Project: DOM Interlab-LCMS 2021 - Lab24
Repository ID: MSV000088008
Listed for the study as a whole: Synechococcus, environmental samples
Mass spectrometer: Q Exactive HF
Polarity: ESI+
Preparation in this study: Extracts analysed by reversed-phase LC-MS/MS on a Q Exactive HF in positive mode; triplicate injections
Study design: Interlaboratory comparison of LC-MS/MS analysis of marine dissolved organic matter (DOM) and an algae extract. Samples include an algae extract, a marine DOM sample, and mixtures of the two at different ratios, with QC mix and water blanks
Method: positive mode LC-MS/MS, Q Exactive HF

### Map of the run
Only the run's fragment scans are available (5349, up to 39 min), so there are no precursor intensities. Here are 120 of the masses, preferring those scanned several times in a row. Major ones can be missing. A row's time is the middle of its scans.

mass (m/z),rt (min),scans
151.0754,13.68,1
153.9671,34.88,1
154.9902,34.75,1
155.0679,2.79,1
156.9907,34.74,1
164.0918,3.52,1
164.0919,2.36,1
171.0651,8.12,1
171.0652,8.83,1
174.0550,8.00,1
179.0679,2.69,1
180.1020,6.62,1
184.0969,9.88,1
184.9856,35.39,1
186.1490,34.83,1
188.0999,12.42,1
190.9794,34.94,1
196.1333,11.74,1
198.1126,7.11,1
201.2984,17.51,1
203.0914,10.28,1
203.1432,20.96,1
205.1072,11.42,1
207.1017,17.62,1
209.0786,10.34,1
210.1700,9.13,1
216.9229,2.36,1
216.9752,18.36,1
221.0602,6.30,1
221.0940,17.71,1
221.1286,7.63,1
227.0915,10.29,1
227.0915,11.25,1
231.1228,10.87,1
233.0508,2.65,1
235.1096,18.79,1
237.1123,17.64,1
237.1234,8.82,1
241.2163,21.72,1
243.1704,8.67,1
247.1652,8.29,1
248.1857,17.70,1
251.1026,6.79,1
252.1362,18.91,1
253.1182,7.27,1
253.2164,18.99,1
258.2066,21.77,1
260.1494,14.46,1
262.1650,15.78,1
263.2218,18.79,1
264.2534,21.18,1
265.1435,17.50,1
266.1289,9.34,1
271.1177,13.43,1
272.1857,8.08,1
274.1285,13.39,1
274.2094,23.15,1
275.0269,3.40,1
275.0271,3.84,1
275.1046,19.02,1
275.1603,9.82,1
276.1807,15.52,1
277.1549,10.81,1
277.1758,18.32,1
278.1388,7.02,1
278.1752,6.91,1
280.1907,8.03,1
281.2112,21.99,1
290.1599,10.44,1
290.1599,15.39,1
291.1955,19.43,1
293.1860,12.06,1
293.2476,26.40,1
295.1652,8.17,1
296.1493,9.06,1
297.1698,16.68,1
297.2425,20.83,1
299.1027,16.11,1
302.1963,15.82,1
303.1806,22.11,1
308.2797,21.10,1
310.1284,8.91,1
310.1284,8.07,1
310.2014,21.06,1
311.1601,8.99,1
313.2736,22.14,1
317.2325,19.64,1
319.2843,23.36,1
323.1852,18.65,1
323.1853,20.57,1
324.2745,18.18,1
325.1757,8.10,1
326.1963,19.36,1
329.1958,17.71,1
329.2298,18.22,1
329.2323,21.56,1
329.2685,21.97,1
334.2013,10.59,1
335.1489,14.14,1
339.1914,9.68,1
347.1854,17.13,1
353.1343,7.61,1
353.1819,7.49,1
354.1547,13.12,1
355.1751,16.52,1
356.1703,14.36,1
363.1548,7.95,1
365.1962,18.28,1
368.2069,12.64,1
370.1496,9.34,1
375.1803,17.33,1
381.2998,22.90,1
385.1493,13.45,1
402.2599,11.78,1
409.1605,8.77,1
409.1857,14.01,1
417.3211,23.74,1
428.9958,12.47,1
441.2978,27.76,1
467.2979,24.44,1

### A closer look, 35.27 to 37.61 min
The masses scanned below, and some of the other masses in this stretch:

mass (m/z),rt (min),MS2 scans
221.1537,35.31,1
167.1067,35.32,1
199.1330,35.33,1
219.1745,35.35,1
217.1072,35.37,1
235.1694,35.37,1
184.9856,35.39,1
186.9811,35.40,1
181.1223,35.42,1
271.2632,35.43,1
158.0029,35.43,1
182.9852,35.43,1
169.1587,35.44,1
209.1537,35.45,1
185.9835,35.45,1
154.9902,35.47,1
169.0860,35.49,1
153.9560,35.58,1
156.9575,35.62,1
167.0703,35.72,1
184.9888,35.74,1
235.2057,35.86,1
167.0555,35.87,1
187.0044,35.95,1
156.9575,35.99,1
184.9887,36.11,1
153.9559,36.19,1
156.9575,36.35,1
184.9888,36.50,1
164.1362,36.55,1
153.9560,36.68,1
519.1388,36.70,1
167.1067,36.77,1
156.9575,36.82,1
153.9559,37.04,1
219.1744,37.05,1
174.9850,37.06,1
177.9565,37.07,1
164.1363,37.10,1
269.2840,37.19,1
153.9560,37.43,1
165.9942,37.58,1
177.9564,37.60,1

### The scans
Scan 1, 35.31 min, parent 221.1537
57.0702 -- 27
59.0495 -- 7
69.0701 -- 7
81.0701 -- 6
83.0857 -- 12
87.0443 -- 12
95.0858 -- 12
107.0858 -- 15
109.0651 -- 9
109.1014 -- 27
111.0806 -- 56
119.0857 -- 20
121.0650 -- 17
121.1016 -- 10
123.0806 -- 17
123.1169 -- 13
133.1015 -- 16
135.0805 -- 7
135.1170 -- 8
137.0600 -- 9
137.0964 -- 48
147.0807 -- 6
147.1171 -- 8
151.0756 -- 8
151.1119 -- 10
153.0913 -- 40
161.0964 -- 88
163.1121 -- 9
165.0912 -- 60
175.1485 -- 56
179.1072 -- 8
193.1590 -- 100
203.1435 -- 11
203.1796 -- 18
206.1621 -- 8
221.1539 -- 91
The ion is C14H21O2+. Confidence 1.00.
Annotated peaks: 57.0702: C4H9+; 59.0495: C3H7O+; 69.0701: C5H9+; 81.0701: C6H9+; 83.0857: C6H11+; 87.0443: C4H7O2+; 95.0858: C7H11+; 107.0858: C8H11+; 109.0651: C7H9O+; 109.1014: C8H13+; 111.0806: C7H11O+; 119.0857: C9H11+; 121.0650: C8H9O+; 121.1016: C9H13+; 123.0806: C8H11O+ (loss of C6H10O); 123.1169: C9H15+ (loss of C5H6O2); 133.1015: C10H13+ (loss of C4H8O2); 135.0805: C9H11O+ (loss of C5H10O); 135.1170: C10H15+ (loss of C4H6O2); 137.0600: C8H9O2+ (loss of C6H12); 137.0964: C9H13O+ (loss of C5H8O); 147.0807: C10H11O+ (loss of C4H10O); 147.1171: C11H15+ (loss of C3H6O2); 151.0756: C9H11O2+ (loss of C5H10); 151.1119: C10H15O+ (loss of C4H6O); 153.0913: C9H13O2+ (loss of C5H8); 161.0964: C11H13O+ (loss of C3H8O); 163.1121: C11H15O+ (loss of C3H6O); 165.0912: C10H13O2+ (loss of C4H8); 175.1485: C13H19+ (loss of CH2O2); 179.1072: C11H15O2+ (loss of C3H6); 193.1590: C13H21O+ (loss of CO); 203.1435: C14H19O+ (loss of H2O); 221.1539: C14H21O2+ precursor

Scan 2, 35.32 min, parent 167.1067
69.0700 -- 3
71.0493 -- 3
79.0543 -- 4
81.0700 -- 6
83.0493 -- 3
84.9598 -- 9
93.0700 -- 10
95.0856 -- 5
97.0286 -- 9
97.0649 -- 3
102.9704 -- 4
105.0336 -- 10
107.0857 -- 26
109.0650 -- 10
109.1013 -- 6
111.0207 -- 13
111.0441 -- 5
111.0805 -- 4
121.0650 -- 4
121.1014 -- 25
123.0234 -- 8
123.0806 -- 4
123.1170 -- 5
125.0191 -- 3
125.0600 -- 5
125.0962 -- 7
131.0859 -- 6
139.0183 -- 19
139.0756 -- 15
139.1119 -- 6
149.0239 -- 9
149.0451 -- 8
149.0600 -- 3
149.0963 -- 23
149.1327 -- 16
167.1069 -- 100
The ion is C10H15O2+. Confidence 0.99.
Annotated peaks: 69.0700: C5H9+ (loss of C5H6O2); 71.0493: C4H7O+ (loss of C6H8O); 79.0543: C6H7+ (loss of C4H8O2); 81.0700: C6H9+ (loss of C4H6O2); 83.0493: C5H7O+ (loss of C5H8O); 93.0700: C7H9+ (loss of C3H6O2); 95.0856: C7H11+ (loss of C3H4O2); 97.0286: C5H5O2+ (loss of C5H10); 97.0649: C6H9O+ (loss of C4H6O); 105.0336: C7H5O+; 107.0857: C8H11+ (loss of C2H4O2); 109.0650: C7H9O+ (loss of C3H6O); 109.1013: C8H13+ (loss of C2H2O2); 111.0441: C6H7O2+ (loss of C4H8); 111.0805: C7H11O+ (loss of C3H4O); 121.0650: C8H9O+ (loss of C2H6O); 121.1014: C9H13+ (loss of CH2O2); 123.0806: C8H11O+ (loss of C2H4O); 123.1170: C9H15+ (loss of CO2); 125.0600: C7H9O2+ (loss of C3H6); 125.0962: C8H13O+ (loss of C2H2O); 131.0859: C10H11+ (loss of 2 H2O); 139.0756: C8H11O2+ (loss of C2H4); 139.1119: C9H15O+ (loss of CO); 149.0963: C10H13O+ (loss of H2O); 167.1069: C10H15O2+ precursor
Chance of each structure: Nepetalactone, CC1=COC(=O)C2C(C)CCC12 as [M+H]+: 0.09; Wine lactone, CC1=CC2OC(=O)C(C)C2CC1 as [M+H]+: 0.07; C=C(C)C1CC(=O)C2(C)OC2C1 as [M+H]+: 0.07; 2-(4-hydroxy-4-methylpentyl)-2H-furan-5-one, CC(C)(O)CCCC1C=CC(=O)O1 as [M+H-H2O]+ (in silico): 0.03; something else: 0.74

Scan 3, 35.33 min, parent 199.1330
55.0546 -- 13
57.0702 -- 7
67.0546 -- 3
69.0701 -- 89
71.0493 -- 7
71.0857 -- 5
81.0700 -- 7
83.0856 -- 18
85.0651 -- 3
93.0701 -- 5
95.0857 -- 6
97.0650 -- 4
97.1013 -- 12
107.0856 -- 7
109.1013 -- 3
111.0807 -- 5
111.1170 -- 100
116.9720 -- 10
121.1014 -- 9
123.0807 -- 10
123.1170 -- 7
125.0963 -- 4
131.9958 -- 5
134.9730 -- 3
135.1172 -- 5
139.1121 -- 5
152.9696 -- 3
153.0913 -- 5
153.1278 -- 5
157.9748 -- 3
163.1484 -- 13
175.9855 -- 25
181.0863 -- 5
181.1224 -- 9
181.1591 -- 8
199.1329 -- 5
The ion is C11H19O3+. Confidence 0.99.
Annotated peaks: 55.0546: C4H7+; 57.0702: C4H9+; 69.0701: C5H9+; 71.0493: C4H7O+; 71.0857: C5H11+; 81.0700: C6H9+; 83.0856: C6H11+; 93.0701: C7H9+; 95.0857: C7H11+; 97.0650: C6H9O+; 97.1013: C7H13+; 107.0856: C8H11+ (loss of C3H8O3); 111.0807: C7H11O+ (loss of C4H8O2); 111.1170: C8H15+ (loss of C3H4O3); 121.1014: C9H13+ (loss of C2H6O3); 123.0807: C8H11O+ (loss of C3H8O2); 123.1170: C9H15+ (loss of C2H4O3); 125.0963: C8H13O+ (loss of C3H6O2); 135.1172: C10H15+ (loss of CH2O2 + H2O); 139.1121: C9H15O+ (loss of C2H4O2); 153.0913: C9H13O2+ (loss of C2H6O); 153.1278: C10H17O+ (loss of CH2O2); 181.1224: C11H17O2+ (loss of H2O); 199.1329: C11H19O3+ precursor

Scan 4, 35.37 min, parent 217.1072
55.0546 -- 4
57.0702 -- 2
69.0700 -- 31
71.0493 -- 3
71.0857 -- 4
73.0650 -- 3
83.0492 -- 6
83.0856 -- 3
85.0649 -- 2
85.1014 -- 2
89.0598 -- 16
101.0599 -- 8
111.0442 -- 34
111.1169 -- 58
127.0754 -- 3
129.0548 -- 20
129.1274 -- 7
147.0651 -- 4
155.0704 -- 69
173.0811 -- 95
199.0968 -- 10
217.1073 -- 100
Best ion formula, uncertain: C10H17O5+. Confidence 0.82.
Annotated peaks: 55.0546: C4H7+; 69.0700: C5H9+; 83.0492: C5H7O+; 89.0598: C4H9O2+; 101.0599: C5H9O2+; 111.0442: C6H7O2+; 111.1169: C8H15+; 129.0548: C6H9O3+ (loss of C4H8O2); 129.1274: C8H17O+ (loss of C2O4); 155.0704: C8H11O3+ (loss of C2H6O2); 173.0811: C8H13O4+ (loss of C2H4O); 199.0968: C10H15O4+ (loss of H2O); 217.1073: C10H17O5+ precursor

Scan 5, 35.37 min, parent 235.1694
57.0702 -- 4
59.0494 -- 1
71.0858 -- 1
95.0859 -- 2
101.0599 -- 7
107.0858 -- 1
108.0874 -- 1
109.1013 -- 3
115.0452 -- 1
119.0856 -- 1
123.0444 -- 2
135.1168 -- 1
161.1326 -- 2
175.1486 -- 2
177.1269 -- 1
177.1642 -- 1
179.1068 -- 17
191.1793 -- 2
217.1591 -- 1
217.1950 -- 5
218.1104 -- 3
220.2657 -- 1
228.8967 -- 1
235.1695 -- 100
The ion is C15H23O2+. Confidence 1.00.
Annotated peaks: 57.0702: C4H9+; 59.0494: C3H7O+; 71.0858: C5H11+; 95.0859: C7H11+; 101.0599: C5H9O2+; 107.0858: C8H11+; 109.1013: C8H13+; 119.0856: C9H11+; 123.0444: C7H7O2+; 135.1168: C10H15+; 161.1326: C12H17+ (loss of C3H6O2); 175.1486: C13H19+ (loss of C2H4O2); 177.1269: C12H17O+ (loss of C3H6O); 177.1642: C13H21+ (loss of C2H2O2); 179.1068: C11H15O2+ (loss of C4H8); 191.1793: C14H23+ (loss of CO2); 217.1591: C15H21O+ (loss of H2O); 235.1695: C15H23O2+ precursor

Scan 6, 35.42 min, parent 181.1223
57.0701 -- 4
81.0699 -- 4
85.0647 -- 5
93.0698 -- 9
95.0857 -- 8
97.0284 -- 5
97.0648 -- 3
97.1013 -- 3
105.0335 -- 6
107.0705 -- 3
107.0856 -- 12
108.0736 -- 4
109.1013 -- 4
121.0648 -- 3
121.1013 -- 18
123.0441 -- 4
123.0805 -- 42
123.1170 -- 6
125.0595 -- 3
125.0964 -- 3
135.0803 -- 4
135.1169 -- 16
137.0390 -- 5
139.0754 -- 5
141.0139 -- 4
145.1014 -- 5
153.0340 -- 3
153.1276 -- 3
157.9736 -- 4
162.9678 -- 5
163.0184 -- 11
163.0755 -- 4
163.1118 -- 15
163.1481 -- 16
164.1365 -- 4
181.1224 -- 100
The ion is C11H17O2+. Confidence 1.00.
Annotated peaks: 57.0701: C4H9+; 81.0699: C6H9+; 85.0647: C5H9O+ (loss of C6H8O); 93.0698: C7H9+ (loss of C4H8O2); 95.0857: C7H11+ (loss of C4H6O2); 97.0284: C5H5O2+ (loss of C6H12); 97.0648: C6H9O+ (loss of C5H8O); 97.1013: C7H13+ (loss of C4H4O2); 107.0856: C8H11+ (loss of C3H6O2); 109.1013: C8H13+ (loss of C3H4O2); 121.0648: C8H9O+ (loss of C3H8O); 121.1013: C9H13+ (loss of C2H4O2); 123.0441: C7H7O2+ (loss of C4H10); 123.0805: C8H11O+ (loss of C3H6O); 123.1170: C9H15+ (loss of C2H2O2); 125.0595: C7H9O2+ (loss of C4H8); 125.0964: C8H13O+ (loss of C3H4O); 135.0803: C9H11O+ (loss of C2H6O); 135.1169: C10H15+ (loss of CH2O2); 139.0754: C8H11O2+ (loss of C3H6); 145.1014: C11H13+ (loss of 2 H2O); 153.1276: C10H17O+ (loss of CO); 163.1118: C11H15O+ (loss of H2O); 181.1224: C11H17O2+ precursor
Chance of each structure for C11H16O2 [M+H]+: Dihydroactinidiolide, CC1(C)CCCC2(C)OC(=O)C=C12: 0.10; CC1=C(C)C2(C)CC(=O)OC2(C)C1: 0.04; something else: 0.86

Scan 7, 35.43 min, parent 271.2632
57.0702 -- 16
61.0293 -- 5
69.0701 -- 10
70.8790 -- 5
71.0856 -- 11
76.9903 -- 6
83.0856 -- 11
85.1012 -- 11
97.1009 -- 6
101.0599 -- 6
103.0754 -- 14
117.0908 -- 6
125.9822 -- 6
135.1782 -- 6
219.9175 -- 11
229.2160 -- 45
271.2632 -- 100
C17H35O2+; most likely C17H34O2 as [M+H]+. No structure assigned. Confidence 0.93.
Annotated peaks: 57.0702: C4H9+; 61.0293: C2H5O2+; 69.0701: C5H9+; 71.0856: C5H11+; 83.0856: C6H11+; 85.1012: C6H13+; 97.1009: C7H13+; 101.0599: C5H9O2+; 103.0754: C5H11O2+; 117.0908: C6H13O2+; 229.2160: C14H29O2+ (loss of C3H6); 271.2632: C17H35O2+ precursor
Chance of each structure for C17H34O2 [M+H]+: Isopropyl myristate, CCCCCCCCCCCCCC(=O)OC(C)C: 0.21; Propyl tetradecanoate, CCCCCCCCCCCCCC(=O)OCCC: 0.06; something else: 0.73

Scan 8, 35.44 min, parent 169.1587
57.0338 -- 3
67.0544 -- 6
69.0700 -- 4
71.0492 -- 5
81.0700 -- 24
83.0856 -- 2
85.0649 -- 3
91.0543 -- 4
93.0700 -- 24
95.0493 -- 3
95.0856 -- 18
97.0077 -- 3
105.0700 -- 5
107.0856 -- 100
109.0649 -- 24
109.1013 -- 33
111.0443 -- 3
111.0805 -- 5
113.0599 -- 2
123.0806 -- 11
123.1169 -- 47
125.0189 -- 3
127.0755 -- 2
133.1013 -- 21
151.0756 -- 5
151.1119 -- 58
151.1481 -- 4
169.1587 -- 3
C11H21O+; most likely C11H20O as [M+H]+. No structure assigned. Confidence 0.90.
Annotated peaks: 67.0544: C5H7+; 69.0700: C5H9+; 71.0492: C4H7O+ (loss of C7H14); 81.0700: C6H9+ (loss of C5H12O); 95.0856: C7H11+ (loss of C4H10O); 107.0856: C8H11+; 109.1013: C8H13+ (loss of C3H8O); 111.0805: C7H11O+ (loss of C4H10); 123.1169: C9H15+ (loss of C2H6O); 169.1587: C11H21O+ precursor

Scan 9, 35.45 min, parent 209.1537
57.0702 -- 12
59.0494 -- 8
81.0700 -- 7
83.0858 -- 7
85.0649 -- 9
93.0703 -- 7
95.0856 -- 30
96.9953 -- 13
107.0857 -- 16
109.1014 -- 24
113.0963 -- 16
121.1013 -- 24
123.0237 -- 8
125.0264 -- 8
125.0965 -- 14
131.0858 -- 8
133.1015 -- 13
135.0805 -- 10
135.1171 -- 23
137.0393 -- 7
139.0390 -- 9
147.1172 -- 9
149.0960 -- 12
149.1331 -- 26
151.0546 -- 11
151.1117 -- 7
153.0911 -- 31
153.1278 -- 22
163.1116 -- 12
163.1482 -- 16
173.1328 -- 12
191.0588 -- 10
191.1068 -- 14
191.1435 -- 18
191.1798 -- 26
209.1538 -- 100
The ion is C13H21O2+. Confidence 1.00.
Annotated peaks: 57.0702: C4H9+; 59.0494: C3H7O+; 81.0700: C6H9+; 83.0858: C6H11+; 85.0649: C5H9O+; 93.0703: C7H9+; 95.0856: C7H11+; 107.0857: C8H11+; 109.1014: C8H13+; 113.0963: C7H13O+ (loss of C6H8O); 121.1013: C9H13+ (loss of C4H8O2); 125.0965: C8H13O+ (loss of C5H8O); 131.0858: C10H11+; 133.1015: C10H13+ (loss of C3H8O2); 135.0805: C9H11O+ (loss of C4H10O); 135.1171: C10H15+ (loss of C3H6O2); 147.1172: C11H15+ (loss of C2H6O2); 149.0960: C10H13O+ (loss of C3H8O); 149.1331: C11H17+ (loss of C2H4O2); 151.1117: C10H15O+ (loss of C3H6O); 153.0911: C9H13O2+ (loss of C4H8); 153.1278: C10H17O+ (loss of C3H4O); 163.1116: C11H15O+ (loss of C2H6O); 163.1482: C12H19+ (loss of CH2O2); 173.1328: C13H17+ (loss of 2 H2O); 191.1435: C13H19O+ (loss of H2O); 209.1538: C13H21O2+ precursor

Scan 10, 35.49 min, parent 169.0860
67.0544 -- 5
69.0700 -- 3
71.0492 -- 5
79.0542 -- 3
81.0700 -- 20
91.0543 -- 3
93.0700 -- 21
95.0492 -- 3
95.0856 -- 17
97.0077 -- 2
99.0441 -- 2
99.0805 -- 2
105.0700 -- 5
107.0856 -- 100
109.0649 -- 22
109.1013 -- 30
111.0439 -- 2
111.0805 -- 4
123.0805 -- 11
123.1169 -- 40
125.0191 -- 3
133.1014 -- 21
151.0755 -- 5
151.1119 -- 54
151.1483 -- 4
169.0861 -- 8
C9H13O3+; most likely C9H12O3 as [M+H]+. No structure assigned. Confidence 0.77.
Annotated peaks: 67.0544: C5H7+; 71.0492: C4H7O+ (loss of C5H6O2); 81.0700: C6H9+ (loss of C3H4O3); 93.0700: C7H9+ (loss of C2H4O3); 95.0856: C7H11+ (loss of C2H2O3); 105.0700: C8H9+ (loss of CH2O2 + H2O); 107.0856: C8H11+ (loss of CH2O3); 109.0649: C7H9O+ (loss of C2H4O2); 111.0805: C7H11O+ (loss of C2H2O2); 123.0805: C8H11O+ (loss of CH2O2); 151.0755: C9H11O2+ (loss of H2O); 169.0861: C9H13O3+ precursor

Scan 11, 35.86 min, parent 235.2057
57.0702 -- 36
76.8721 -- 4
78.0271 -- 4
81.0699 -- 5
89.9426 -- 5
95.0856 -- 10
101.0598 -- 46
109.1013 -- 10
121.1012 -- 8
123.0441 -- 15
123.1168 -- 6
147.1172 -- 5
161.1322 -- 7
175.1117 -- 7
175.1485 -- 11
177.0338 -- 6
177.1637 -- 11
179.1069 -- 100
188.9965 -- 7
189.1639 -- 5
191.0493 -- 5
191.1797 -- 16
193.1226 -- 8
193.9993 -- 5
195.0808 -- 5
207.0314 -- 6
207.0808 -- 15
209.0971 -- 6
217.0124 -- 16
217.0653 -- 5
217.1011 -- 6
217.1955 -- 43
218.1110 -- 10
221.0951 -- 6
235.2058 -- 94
Best ion formula, uncertain: C16H27O+. This spectrum alone may not be enough to confirm it.

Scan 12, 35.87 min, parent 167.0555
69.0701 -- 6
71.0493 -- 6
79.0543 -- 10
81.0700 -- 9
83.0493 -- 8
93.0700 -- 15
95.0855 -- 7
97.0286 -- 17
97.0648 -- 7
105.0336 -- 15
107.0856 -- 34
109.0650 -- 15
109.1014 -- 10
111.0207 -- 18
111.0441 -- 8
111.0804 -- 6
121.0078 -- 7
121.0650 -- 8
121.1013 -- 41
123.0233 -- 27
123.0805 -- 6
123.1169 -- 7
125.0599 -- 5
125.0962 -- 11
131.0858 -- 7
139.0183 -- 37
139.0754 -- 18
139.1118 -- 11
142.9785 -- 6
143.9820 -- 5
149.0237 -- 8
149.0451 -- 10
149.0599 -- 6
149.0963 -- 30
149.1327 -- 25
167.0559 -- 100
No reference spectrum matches. No formula scored well. Losses from the precursor: H2O to 149.0451. Small ions: 97.0648 C6H9O+.

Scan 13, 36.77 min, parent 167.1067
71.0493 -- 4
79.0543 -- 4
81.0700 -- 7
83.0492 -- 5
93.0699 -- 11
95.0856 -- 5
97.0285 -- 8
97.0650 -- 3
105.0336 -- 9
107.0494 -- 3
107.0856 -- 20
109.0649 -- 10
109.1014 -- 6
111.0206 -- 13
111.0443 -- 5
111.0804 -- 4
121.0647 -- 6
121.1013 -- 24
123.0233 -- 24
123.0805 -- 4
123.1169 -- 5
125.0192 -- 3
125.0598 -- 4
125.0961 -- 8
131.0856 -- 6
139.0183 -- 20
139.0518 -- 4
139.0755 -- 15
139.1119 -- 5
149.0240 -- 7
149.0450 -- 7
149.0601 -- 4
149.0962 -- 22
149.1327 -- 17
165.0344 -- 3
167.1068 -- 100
C10H15O2+; most likely C10H14O2 as [M+H]+. No structure assigned. Confidence 0.78.
Annotated peaks: 71.0493: C4H7O+ (loss of C6H8O); 79.0543: C6H7+ (loss of C4H8O2); 81.0700: C6H9+ (loss of C4H6O2); 83.0492: C5H7O+ (loss of C5H8O); 93.0699: C7H9+ (loss of C3H6O2); 95.0856: C7H11+ (loss of C3H4O2); 97.0285: C5H5O2+ (loss of C5H10); 97.0650: C6H9O+ (loss of C4H6O); 105.0336: C7H5O+; 107.0494: C7H7O+ (loss of C3H8O); 107.0856: C8H11+ (loss of C2H4O2); 109.0649: C7H9O+ (loss of C3H6O); 109.1014: C8H13+ (loss of C2H2O2); 111.0443: C6H7O2+ (loss of C4H8); 111.0804: C7H11O+ (loss of C3H4O); 121.0647: C8H9O+ (loss of C2H6O); 121.1013: C9H13+ (loss of CH2O2); 123.0805: C8H11O+ (loss of C2H4O); 123.1169: C9H15+ (loss of CO2); 125.0598: C7H9O2+ (loss of C3H6); 125.0961: C8H13O+ (loss of C2H2O); 131.0856: C10H11+ (loss of 2 H2O); 139.0755: C8H11O2+ (loss of C2H4); 139.1119: C9H15O+ (loss of CO); 149.0962: C10H13O+ (loss of H2O); 167.1068: C10H15O2+ precursor

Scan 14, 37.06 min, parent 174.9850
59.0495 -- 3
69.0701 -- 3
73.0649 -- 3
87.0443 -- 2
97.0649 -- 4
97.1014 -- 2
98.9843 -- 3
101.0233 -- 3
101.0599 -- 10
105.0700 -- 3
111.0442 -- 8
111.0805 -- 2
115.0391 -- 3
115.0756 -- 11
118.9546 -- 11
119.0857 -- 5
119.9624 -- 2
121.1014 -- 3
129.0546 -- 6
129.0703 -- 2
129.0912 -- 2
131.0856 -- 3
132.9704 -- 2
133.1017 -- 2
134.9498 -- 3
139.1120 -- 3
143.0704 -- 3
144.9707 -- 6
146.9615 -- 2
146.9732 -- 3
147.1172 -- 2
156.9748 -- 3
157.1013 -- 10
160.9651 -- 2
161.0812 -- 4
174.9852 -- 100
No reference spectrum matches. No formula scored well. Losses from the precursor: H2O to 156.9748.

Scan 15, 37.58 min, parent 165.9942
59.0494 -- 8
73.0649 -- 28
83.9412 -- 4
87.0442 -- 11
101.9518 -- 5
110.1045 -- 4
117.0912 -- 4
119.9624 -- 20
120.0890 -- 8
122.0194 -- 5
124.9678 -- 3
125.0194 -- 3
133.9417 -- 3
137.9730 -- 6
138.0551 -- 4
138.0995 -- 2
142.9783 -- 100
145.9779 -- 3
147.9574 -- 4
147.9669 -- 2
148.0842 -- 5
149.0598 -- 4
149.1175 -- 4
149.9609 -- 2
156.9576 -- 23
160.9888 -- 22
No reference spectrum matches. No formula scored well.

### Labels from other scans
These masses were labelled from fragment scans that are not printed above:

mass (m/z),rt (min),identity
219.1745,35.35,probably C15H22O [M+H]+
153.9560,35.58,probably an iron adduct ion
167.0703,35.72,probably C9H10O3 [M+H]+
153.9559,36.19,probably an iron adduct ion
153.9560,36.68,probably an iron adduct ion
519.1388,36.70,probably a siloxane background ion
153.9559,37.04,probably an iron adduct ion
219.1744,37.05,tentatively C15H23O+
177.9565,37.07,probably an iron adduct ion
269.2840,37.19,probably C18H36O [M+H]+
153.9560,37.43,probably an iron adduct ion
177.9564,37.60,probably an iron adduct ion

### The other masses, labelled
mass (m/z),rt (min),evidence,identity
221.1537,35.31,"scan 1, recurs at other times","C14H21O2+ (perhaps background, or a peak's tail)"
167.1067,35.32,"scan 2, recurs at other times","C10H15O2+ (perhaps background, or a peak's tail)"
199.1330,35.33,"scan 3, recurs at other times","C11H19O3+ (perhaps background, or a peak's tail)"
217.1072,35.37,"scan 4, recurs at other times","tentatively C10H17O5+ (perhaps background, or a peak's tail)"
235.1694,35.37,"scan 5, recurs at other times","C15H23O2+ (perhaps background, or a peak's tail)"
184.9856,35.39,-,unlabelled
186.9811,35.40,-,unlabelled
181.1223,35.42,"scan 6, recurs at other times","C11H17O2+ (perhaps background, or a peak's tail)"
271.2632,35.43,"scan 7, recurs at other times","probably C17H34O2 [M+H]+ (perhaps background, or a peak's tail)"
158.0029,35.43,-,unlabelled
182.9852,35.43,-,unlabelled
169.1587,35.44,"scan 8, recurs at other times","probably C11H20O [M+H]+ (perhaps background, or a peak's tail)"
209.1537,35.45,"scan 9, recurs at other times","C13H21O2+ (perhaps background, or a peak's tail)"
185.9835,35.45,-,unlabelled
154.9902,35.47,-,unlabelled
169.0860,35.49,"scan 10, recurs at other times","probably C9H12O3 [M+H]+ (perhaps background, or a peak's tail)"
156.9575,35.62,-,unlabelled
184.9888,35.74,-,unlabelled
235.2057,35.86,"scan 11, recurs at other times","tentatively C16H27O+ (perhaps background, or a peak's tail)"
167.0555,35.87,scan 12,unlabelled
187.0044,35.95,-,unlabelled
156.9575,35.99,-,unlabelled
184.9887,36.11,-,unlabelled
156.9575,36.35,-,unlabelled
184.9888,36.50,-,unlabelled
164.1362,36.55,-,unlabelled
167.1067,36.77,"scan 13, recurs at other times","probably C10H14O2 [M+H]+ (perhaps background, or a peak's tail)"
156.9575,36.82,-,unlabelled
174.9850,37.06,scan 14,unlabelled
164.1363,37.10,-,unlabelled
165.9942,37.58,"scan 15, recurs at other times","unlabelled (perhaps background, or a peak's tail)"